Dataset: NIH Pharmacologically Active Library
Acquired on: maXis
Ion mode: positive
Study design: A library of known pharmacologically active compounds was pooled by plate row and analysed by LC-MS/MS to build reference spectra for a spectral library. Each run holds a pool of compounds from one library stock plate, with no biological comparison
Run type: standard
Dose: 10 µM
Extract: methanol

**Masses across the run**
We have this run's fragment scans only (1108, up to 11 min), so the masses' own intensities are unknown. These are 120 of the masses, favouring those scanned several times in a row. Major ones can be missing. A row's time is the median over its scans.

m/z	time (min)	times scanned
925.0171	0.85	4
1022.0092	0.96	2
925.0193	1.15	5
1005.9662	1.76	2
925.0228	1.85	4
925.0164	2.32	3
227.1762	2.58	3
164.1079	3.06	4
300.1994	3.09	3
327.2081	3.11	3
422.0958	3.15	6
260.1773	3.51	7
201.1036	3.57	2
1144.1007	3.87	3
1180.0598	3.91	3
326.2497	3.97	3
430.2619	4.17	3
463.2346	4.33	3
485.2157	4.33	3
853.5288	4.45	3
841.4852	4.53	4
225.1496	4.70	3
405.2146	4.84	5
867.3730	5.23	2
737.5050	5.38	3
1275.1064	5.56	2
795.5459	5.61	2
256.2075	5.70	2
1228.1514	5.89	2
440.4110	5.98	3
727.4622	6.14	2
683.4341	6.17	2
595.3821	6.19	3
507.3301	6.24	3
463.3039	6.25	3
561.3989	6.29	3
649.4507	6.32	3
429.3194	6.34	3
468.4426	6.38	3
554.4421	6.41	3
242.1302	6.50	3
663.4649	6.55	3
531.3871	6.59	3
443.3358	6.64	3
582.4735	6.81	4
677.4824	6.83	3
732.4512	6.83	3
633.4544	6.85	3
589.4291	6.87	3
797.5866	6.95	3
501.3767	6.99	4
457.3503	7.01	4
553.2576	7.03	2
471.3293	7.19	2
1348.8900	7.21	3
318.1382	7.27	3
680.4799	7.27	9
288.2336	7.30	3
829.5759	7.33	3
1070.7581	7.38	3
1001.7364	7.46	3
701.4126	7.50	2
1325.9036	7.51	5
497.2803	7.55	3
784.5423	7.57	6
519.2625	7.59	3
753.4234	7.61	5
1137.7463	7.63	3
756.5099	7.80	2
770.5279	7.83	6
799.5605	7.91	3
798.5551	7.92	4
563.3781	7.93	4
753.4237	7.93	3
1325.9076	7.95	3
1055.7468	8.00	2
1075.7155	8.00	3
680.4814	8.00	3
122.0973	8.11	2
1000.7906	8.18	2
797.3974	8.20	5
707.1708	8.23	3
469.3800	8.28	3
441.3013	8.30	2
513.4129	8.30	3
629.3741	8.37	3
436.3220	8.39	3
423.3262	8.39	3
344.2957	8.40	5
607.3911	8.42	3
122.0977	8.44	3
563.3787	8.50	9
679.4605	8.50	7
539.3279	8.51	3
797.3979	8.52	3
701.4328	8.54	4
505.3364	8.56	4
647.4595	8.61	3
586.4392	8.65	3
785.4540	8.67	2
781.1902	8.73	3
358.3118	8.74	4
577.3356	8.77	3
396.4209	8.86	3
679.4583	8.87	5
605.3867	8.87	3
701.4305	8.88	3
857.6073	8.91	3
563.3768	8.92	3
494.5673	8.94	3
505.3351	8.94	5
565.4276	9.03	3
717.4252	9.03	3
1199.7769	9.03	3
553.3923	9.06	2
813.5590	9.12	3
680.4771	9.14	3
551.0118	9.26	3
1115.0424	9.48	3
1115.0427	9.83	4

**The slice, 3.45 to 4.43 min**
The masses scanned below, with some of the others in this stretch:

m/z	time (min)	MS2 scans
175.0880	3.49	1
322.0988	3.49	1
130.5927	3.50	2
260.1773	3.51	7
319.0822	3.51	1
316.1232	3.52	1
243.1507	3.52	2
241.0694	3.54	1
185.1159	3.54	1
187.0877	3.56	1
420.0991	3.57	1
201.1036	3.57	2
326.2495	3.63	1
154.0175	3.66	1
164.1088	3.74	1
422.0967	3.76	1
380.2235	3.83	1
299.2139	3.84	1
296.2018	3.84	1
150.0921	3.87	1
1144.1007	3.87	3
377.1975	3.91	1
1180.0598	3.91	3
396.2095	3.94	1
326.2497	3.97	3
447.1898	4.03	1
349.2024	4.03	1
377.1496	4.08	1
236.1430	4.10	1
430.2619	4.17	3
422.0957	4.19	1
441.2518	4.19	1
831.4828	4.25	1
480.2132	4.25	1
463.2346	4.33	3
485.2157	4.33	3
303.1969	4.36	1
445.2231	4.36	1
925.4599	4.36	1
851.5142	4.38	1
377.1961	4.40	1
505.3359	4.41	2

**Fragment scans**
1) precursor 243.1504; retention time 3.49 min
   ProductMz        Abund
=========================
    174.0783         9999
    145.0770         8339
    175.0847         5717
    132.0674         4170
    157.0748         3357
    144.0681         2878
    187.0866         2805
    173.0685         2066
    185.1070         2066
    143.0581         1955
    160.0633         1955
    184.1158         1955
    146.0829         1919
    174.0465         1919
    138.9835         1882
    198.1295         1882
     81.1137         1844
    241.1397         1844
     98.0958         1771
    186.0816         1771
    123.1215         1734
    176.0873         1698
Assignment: Best ion formula, uncertain: C15H19N2O+. Confidence 0.81.
Structure candidates for C15H18N2O [M+H]+, most likely first: 6-methoxy-N-pent-4-en-2-ylquinolin-8-amine, C=CCC(C)Nc1cc(OC)cc2cccnc12, p=32% | N-(1-cyclopropylethyl)-6-methoxyquinolin-8-amine, COc1cc(NC(C)C2CC2)c2ncccc2c1, p=3% | something else, p=65%
Peaks: 98.0958: C6H12N+ (loss of C9H7NO) | 143.0581: C9H7N2+ (loss of C6H12O) | 145.0770: C9H9N2+ (loss of C6H10O) | 157.0748: C10H9N2+ (loss of C5H10O) | 173.0685: C10H9N2O+ (loss of C5H10) | 175.0847: C10H11N2O+ (loss of C5H8) | 185.1070: C12H13N2+ (loss of C3H6O) | 187.0866: C11H11N2O+ (loss of C4H8) | 198.1295: C14H16N+ (loss of CH3NO)

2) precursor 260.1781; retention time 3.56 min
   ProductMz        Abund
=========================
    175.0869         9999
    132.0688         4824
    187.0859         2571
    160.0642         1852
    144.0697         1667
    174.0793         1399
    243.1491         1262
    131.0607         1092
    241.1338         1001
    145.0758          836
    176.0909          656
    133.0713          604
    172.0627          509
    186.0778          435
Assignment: Best structure, with high confidence: Primaquine, COc1cc(NC(C)CCCN)c2ncccc2c1 (C15H21N3O, [M+H]+). Confidence 0.99. Class: Quinolines and derivatives.
Structure candidates for C15H21N3O [M+H]+, most likely first: Primaquine, COc1cc(NC(C)CCCN)c2ncccc2c1, p=99% | something else, p=1%
Peaks: 131.0607: C8H7N2+ (loss of C7H15NO) | 145.0758: C9H9N2+ (loss of C6H13NO) | 175.0869: C10H11N2O+ (loss of C5H11N) | 187.0859: C11H11N2O+ (loss of C4H11N) | 243.1491: C15H19N2O+ (loss of NH3)

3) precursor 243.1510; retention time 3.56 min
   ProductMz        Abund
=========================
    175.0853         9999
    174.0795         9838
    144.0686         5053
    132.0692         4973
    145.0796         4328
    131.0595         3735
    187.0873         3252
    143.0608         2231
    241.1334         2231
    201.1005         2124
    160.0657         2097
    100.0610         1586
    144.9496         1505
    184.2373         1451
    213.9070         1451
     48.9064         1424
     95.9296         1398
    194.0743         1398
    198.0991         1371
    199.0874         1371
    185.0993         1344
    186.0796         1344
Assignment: Elutes with scan 2, and together they fit one molecule, C15H21N3O, as [M+H]+ there and [M+H-NH3]+ here. So this ion is probably C15H19N2O+.
Structure candidates for C15H18N2O [M+H]+, most likely first: 6-methoxy-N-pent-4-en-2-ylquinolin-8-amine, C=CCC(C)Nc1cc(OC)cc2cccnc12, p=29% | something else, p=71%
Peaks: 131.0595: C8H7N2+ (loss of C7H12O) | 143.0608: C9H7N2+ (loss of C6H12O) | 175.0853: C10H11N2O+ (loss of C5H8) | 187.0873: C11H11N2O+ (loss of C4H8) | 199.0874: C12H11N2O+ (loss of C3H8) | 201.1005: C12H13N2O+ (loss of C3H6)

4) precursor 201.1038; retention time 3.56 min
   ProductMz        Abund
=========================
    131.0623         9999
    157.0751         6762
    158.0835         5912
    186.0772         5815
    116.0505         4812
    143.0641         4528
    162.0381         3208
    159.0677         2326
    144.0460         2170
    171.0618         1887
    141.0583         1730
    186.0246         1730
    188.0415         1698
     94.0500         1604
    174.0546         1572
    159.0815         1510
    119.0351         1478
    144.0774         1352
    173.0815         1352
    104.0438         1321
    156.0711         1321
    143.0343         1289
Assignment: C12H13N2O+; most likely C12H12N2O as [M+H]+. No structure assigned.

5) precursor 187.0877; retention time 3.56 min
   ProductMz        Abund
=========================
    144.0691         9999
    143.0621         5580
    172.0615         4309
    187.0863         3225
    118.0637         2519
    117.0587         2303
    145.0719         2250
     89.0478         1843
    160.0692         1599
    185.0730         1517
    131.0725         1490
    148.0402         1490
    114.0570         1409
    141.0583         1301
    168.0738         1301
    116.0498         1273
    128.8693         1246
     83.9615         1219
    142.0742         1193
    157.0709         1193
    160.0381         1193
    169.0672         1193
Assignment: Best ion formula, uncertain: C11H11N2O+. May be an in-source fragment. Some main peaks are unassigned, so the spectrum may be mixed.

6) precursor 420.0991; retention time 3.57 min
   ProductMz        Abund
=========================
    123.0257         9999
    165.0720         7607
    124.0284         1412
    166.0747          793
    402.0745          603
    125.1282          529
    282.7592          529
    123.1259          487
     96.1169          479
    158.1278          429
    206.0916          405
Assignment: Composition C21H24BrFNO2+; not identified further. Some main peaks are unassigned, so the spectrum may be mixed.

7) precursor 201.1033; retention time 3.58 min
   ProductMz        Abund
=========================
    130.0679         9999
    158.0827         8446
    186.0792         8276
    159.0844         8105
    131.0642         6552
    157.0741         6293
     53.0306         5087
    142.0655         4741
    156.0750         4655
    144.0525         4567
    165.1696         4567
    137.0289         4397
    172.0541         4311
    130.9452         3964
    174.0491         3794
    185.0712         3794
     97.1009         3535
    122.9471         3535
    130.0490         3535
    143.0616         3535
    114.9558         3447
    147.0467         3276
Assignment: Best ion formula, uncertain: C12H13N2O+. This scan alone may not settle the call. Some main peaks are unassigned, so the spectrum may be mixed.

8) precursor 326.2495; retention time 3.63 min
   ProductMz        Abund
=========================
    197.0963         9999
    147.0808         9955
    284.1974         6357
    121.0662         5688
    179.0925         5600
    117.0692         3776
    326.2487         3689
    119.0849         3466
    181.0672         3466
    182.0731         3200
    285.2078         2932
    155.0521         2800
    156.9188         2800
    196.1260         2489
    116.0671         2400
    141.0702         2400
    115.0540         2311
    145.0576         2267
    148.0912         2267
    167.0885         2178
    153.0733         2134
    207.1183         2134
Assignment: [M+H]+ of C22H31NO; best candidate, uncertain: tolterodine, Cc1ccc(O)c(C(CCN(C(C)C)C(C)C)c2ccccc2)c1.

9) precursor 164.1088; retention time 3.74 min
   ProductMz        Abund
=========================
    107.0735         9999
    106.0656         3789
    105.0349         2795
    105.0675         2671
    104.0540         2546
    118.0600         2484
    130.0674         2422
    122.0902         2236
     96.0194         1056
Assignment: [M+H]+ of C10H13NO; best candidate, uncertain: N-(2,4-Dimethylphenyl)acetamide, CC(=O)Nc1ccc(C)cc1C. Confidence 0.57.
Structure candidates for C10H13NO [M+H]+, most likely first: N-(2,4-Dimethylphenyl)acetamide, CC(=O)Nc1ccc(C)cc1C, p=57% | something else, p=43%
Peaks: 105.0349: C7H5O+ (loss of C3H9N) | 106.0656: C7H8N+ (loss of C3H6O)

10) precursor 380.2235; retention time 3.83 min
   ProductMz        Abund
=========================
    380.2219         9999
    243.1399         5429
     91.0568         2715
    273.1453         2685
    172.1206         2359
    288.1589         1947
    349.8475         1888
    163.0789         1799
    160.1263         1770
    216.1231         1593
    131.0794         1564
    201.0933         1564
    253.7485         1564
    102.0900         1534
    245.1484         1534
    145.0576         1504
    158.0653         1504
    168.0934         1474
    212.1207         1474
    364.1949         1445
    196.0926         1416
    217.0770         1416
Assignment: Best ion formula, uncertain: C24H30NO3+. This scan alone may not settle the call. Some main peaks are unassigned, so the spectrum may be mixed.

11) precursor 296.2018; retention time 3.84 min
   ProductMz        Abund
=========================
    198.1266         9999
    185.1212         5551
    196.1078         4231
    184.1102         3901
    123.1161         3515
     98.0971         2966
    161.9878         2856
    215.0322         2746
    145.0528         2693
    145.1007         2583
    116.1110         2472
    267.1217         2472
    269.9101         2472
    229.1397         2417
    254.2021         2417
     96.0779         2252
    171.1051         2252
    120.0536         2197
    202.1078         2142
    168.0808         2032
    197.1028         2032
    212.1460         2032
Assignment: Best ion formula, uncertain: C20H26NO+. Confidence 0.69.
Structure candidates for C20H25NO [M+H]+, most likely first: pridinol, OC(CCN1CCCCC1)(c1ccccc1)c1ccccc1, p=25% | something else, p=75%
Peaks: 98.0971: C6H12N+ (loss of C14H14O) | 123.1161: C9H15+ (loss of C11H11NO) | 145.1007: C11H13+ (loss of C9H13NO) | 168.0808: C12H10N+ (loss of C8H16O) | 184.1102: C13H14N+ (loss of C7H12O) | 198.1266: C14H16N+ (loss of C6H10O)

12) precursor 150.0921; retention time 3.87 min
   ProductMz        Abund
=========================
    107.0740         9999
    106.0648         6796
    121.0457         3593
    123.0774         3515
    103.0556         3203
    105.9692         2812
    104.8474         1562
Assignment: C9H12NO+; most likely C9H11NO as [M+H]+. No structure assigned. Confidence 0.88.
Structure candidates for C9H11NO [M+H]+, most likely first: N-(2,4-Dimethylphenyl)formamide, Cc1ccc(NC=O)c(C)c1, p=28% | 4-(Dimethylamino)benzaldehyde, CN(C)c1ccc(C=O)cc1, p=22% | 3-methyl-4-(oxiran-2-ylmethyl)pyridine, Cc1cnccc1CC1CO1, p=4% | something else, p=46%
Peaks: 103.0556: C8H7+ (loss of CH5NO) | 106.0648: C7H8N+ (loss of C2H4O)

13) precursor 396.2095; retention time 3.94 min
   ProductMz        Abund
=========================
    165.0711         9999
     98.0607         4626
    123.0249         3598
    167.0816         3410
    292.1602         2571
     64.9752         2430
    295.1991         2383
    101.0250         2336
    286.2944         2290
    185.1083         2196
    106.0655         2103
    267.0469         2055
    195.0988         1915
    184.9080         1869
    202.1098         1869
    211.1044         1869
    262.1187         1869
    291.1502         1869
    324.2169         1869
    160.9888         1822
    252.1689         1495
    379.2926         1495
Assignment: [M+H]+ of C23H26FN3O2; best candidate, uncertain: Spiperone, O=C(CCCN1CCC2(CC1)C(=O)NCN2c1ccccc1)c1ccc(F)cc1. Confidence 0.61. Class: Organooxygen compounds.
Structure candidates for C23H26FN3O2 [M+H]+, most likely first: Spiperone, O=C(CCCN1CCC2(CC1)C(=O)NCN2c1ccccc1)c1ccc(F)cc1, p=61% | something else, p=39%
Peaks: 98.0607: C5H8NO+ | 123.0249: C7H4FO+ | 167.0816: C8H11N2O2+ | 252.1689: C13H22N3O2+ (loss of C10H5F)

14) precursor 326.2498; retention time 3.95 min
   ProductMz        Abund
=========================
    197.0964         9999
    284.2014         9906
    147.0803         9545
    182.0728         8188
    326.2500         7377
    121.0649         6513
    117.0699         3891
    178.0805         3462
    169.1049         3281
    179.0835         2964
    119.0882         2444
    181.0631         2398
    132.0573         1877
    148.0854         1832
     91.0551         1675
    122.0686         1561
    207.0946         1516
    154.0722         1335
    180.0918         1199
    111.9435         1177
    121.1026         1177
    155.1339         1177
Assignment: Best structure, with high confidence: tolterodine, Cc1ccc(O)c(C(CCN(C(C)C)C(C)C)c2ccccc2)c1 (C22H31NO, [M+H]+). Confidence 0.96. Class: Benzene and substituted derivatives.
Structure candidates for C22H31NO [M+H]+, most likely first: tolterodine, Cc1ccc(O)c(C(CCN(C(C)C)C(C)C)c2ccccc2)c1, p=96% | something else, p=4%
Peaks: 91.0551: C7H7+ benzyl/tropylium | 117.0699: C9H9+ | 121.0649: C8H9O+ | 121.1026: C9H13+ | 147.0803: C10H11O+ (loss of C12H21N) | 179.0835: C14H11+ | 197.0964: C14H13O+ (loss of C8H19N) | 284.2014: C19H26NO+ (loss of C3H6) | 326.2500: precursor

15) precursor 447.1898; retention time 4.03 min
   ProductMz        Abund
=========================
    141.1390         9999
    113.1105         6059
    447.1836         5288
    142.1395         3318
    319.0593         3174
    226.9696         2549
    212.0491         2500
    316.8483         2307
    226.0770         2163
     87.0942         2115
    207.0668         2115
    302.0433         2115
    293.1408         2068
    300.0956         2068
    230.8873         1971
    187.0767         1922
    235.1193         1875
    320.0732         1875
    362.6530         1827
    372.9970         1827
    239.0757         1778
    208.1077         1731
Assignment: [M+H]+ of C22H30N4O2S2; best candidate, uncertain: Thioproperazine, CN1CCN(CCCN2c3ccccc3Sc3ccc(S(=O)(=O)N(C)C)cc32)CC1. Confidence 0.61. Class: Benzothiazines.
Structure candidates for C22H30N4O2S2 [M+H]+, most likely first: Thioproperazine, CN1CCN(CCCN2c3ccccc3Sc3ccc(S(=O)(=O)N(C)C)cc32)CC1, p=61% | something else, p=39%
Peaks: 141.1390: C8H17N2+ | 208.1077: C10H14N3O2+ | 302.0433: C14H12N3OS2+ (loss of C8H19NO) | 319.0593: C15H15N2O2S2+ (loss of C7H16N2) | 320.0732: C16H18NO2S2+ (loss of C6H13N3) | 447.1836: precursor

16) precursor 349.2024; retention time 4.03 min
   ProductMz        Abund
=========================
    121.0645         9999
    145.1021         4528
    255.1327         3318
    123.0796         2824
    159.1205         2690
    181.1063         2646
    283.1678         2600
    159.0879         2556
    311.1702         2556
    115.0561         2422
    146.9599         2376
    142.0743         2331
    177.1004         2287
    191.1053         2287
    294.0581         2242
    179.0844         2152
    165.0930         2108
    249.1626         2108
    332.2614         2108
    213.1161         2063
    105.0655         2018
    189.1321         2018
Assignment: Best ion formula, uncertain: C20H29O5+. Some main peaks are unassigned, so the spectrum may be mixed.

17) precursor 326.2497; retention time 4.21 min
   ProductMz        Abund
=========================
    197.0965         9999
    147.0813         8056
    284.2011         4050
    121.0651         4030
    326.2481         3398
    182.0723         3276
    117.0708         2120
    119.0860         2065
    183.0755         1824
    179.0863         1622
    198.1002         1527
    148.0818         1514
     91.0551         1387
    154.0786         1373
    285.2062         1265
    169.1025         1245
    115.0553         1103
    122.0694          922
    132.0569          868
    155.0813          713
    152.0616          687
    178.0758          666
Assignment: Best structure, with high confidence: tolterodine, Cc1ccc(O)c(C(CCN(C(C)C)C(C)C)c2ccccc2)c1 (C22H31NO, [M+H]+). Confidence 0.98. Class: Benzene and substituted derivatives.
Structure candidates for C22H31NO [M+H]+, most likely first: tolterodine, Cc1ccc(O)c(C(CCN(C(C)C)C(C)C)c2ccccc2)c1, p=98% | something else, p=2%
Peaks: 91.0551: C7H7+ benzyl/tropylium | 115.0553: C9H7+ | 117.0708: C9H9+ | 119.0860: C9H11+ | 121.0651: C8H9O+ | 147.0813: C10H11O+ (loss of C12H21N) | 169.1025: C13H13+ (loss of C9H19NO) | 179.0863: C14H11+ | 197.0965: C14H13O+ (loss of C8H19N) | 284.2011: C19H26NO+ (loss of C3H6) | 326.2481: precursor

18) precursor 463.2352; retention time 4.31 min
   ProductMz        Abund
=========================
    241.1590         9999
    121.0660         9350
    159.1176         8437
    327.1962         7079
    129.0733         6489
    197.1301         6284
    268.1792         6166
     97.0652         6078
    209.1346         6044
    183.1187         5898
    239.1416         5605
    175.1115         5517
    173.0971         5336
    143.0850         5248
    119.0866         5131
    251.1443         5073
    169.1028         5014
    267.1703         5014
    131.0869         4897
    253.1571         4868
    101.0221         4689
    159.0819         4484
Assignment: [M+H]+ of C25H34O8; probably hydrocortisone hemisuccinate, CC12CCC(=O)C=C1CCC1C2C(O)CC2(C)C1CCC2(O)C(=O)COC(=O)CCC(=O)O or a near isomer. Confidence 0.83.
Structure candidates for C25H34O8 [M+H]+, most likely first: hydrocortisone hemisuccinate, CC12CCC(=O)C=C1CCC1C2C(O)CC2(C)C1CCC2(O)C(=O)COC(=O)CCC(=O)O, p=25% | CC12CCC(=O)C=C1CCC1C2C(O)CC2(C)C1CCC2(O)CC(=O)OC(=O)CCC(=O)O, p=14% | CC12CCC(=O)C=C1CCC1C2C(OC(=O)CCC(=O)O)CC2(C)C1CCC2(O)C(=O)CO, p=9% | CC12CCC(=O)CC1=CCC1C2C(O)CC2(C)C1CCC2(O)C(=O)COC(=O)CCC(=O)O, p=5% | something else, p=47%
Peaks: 97.0652: C6H9O+ | 101.0221: C4H5O3+ | 119.0866: C9H11+ | 121.0660: C8H9O+ | 131.0869: C10H11+ | 143.0850: C11H11+ | 159.1176: C12H15+ | 173.0971: C12H13O+ | 175.1115: C12H15O+ | 197.1301: C15H17+ | 239.1416: C17H19O+ | 241.1590: C17H21O+ | 251.1443: C18H19O+ | 253.1571: C18H21O+ | 327.1962: C21H27O3+ (loss of C4H8O5)

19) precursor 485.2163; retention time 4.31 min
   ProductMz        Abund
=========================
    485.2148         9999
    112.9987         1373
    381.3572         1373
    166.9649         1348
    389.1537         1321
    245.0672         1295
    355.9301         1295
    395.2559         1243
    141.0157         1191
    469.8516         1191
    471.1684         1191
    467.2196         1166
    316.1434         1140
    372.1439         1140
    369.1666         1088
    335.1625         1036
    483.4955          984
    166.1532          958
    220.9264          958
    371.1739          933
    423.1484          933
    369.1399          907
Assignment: Elutes with scan 18, and together they fit one molecule, C25H34O8, as [M+H]+ there and [M+Na]+ here. So this ion is probably C25H34NaO8+.

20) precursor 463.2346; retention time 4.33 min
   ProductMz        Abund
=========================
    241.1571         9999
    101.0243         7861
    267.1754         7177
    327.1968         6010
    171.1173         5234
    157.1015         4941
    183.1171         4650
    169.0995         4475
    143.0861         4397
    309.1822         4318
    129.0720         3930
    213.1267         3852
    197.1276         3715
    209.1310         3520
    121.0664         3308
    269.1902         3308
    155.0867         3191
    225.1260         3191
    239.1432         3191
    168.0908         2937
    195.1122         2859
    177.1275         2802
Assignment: Likely hydrocortisone hemisuccinate, CC12CCC(=O)C=C1CCC1C2C(O)CC2(C)C1CCC2(O)C(=O)COC(=O)CCC(=O)O (C25H34O8, [M+H]+). Confidence 0.75. Class: Steroids and steroid derivatives.
Structure candidates for C25H34O8 [M+H]+, most likely first: hydrocortisone hemisuccinate, CC12CCC(=O)C=C1CCC1C2C(O)CC2(C)C1CCC2(O)C(=O)COC(=O)CCC(=O)O, p=75% | CC1C(O)C2C(CCC3=CC(=O)CCC32C)C2CCC(O)(C(=O)COC(=O)CCC(=O)O)C12, p=6% | CC12CCC(=O)C=C1CCC1C2C(OC(=O)CCC(=O)O)CC2(C)C1CCC2(O)C(=O)CO, p=5% | something else, p=14%
Peaks: 101.0243: C4H5O3+ | 143.0861: C11H11+ | 155.0867: C12H11+ | 157.1015: C12H13+ | 169.0995: C13H13+ | 171.1173: C13H15+ | 177.1275: C12H17O+ | 183.1171: C14H15+ | 209.1310: C16H17+ | 213.1267: C15H17O+ | 225.1260: C16H17O+ | 239.1432: C17H19O+ | 241.1571: C17H21O+ | 267.1754: C19H23O+ (loss of C6H12O7) | 269.1902: C19H25O+ (loss of C6H10O7) | 309.1822: C21H25O2+ (loss of C4H10O6)

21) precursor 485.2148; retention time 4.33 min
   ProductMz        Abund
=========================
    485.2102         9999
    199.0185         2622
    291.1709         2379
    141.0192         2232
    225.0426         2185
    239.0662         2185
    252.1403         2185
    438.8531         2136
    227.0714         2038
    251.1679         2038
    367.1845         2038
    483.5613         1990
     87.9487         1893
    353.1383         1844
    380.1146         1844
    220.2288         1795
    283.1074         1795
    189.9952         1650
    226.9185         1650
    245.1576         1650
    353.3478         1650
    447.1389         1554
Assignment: Comes out with scan 18, and the two masses fit one molecule, C25H34O8, as [M+H]+ there and [M+Na]+ here. So this ion is probably C25H34NaO8+.

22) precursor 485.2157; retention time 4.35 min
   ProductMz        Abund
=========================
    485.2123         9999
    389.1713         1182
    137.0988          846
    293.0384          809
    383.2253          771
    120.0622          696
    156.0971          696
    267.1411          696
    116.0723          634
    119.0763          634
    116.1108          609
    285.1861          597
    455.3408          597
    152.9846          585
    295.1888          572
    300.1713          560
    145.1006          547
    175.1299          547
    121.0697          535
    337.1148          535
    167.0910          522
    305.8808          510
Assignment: Comes out with scan 18, and together they fit one molecule, C25H34O8, as [M+H]+ there and [M+Na]+ here. That would make the ion C25H34NaO8+.

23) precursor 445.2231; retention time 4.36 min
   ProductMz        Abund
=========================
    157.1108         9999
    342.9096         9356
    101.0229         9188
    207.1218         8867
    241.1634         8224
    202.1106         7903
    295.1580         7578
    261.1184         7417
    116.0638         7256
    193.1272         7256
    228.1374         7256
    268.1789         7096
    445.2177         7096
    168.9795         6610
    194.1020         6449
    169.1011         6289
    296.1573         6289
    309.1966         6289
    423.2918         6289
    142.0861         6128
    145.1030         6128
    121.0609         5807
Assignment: Composition C25H33O7+; not identified further. Another ion of the same compound would help confirm this. Some main peaks are unassigned, so the spectrum may be mixed.

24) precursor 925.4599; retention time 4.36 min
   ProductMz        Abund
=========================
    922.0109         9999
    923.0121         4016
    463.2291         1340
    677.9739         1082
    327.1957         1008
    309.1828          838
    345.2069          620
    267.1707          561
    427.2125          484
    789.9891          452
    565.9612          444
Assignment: Best ion formula, uncertain: C50H69O16+. Another ion of the same compound would help confirm this. Some main peaks are unassigned, so the spectrum may be mixed.

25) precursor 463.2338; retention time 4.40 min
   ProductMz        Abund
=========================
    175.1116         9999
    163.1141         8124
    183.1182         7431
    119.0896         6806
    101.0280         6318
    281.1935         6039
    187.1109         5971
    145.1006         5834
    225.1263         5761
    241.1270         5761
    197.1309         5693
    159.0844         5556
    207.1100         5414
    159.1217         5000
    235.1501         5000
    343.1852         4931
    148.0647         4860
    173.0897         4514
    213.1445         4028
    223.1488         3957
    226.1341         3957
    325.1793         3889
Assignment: Composition C25H35O8+; not identified further. This scan alone may not settle the call. Some main peaks are unassigned, so the spectrum may be mixed.

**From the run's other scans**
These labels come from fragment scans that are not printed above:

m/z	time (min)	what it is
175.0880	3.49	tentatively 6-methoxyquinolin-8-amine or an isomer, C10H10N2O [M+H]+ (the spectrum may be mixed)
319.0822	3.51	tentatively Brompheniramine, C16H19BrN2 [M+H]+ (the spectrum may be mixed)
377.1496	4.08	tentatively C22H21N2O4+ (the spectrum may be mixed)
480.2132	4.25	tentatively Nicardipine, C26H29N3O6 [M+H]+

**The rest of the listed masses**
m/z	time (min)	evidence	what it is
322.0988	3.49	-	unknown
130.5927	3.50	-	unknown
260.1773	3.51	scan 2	Primaquine, C15H21N3O [M+H]+
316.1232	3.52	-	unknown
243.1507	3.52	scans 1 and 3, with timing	probably [M+H-NH3]+ of the molecule that gives 260.1773 (Primaquine)
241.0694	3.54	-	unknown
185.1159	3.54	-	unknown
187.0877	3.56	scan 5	tentatively C11H11N2O+ (the spectrum may be mixed)
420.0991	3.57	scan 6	probably C21H24BrFNO2+ (the spectrum may be mixed)
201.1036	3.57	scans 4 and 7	probably C12H12N2O [M+H]+
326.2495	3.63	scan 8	tentatively tolterodine, C22H31NO [M+H]+
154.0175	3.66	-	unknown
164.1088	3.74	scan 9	tentatively N-(2,4-Dimethylphenyl)acetamide, C10H13NO [M+H]+
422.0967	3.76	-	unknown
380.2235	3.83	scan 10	tentatively C24H30NO3+ (the spectrum may be mixed)
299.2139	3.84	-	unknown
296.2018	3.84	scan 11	tentatively C20H26NO+
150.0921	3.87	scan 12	probably C9H11NO [M+H]+
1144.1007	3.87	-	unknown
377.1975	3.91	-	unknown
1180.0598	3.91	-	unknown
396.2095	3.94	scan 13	tentatively Spiperone, C23H26FN3O2 [M+H]+
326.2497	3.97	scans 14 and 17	tolterodine, C22H31NO [M+H]+
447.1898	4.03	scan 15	tentatively Thioproperazine, C22H30N4O2S2 [M+H]+
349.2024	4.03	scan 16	tentatively C20H29O5+ (the spectrum may be mixed)
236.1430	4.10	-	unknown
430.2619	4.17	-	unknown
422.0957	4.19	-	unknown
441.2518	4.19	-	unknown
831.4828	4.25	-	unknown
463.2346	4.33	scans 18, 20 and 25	likely hydrocortisone hemisuccinate or an isomer, C25H34O8 [M+H]+
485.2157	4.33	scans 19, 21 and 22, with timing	probably [M+Na]+ of the molecule that gives 463.2346 (likely hydrocortisone hemisuccinate or an isomer)
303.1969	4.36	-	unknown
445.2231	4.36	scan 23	probably C25H33O7+ (the spectrum may be mixed)
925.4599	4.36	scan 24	tentatively C50H69O16+ (the spectrum may be mixed)
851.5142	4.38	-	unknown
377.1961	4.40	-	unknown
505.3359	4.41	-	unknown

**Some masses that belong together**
- At 3.51 min, 2 masses probably come from one molecule, Primaquine (C15H21N3O): 260.1773 [M+H]+ and 243.1507 [M+H-NH3]+.
- At 4.33 min, 2 masses probably come from one molecule, likely hydrocortisone hemisuccinate or an isomer (C25H34O8): 463.2346 [M+H]+ and 485.2157 [M+Na]+.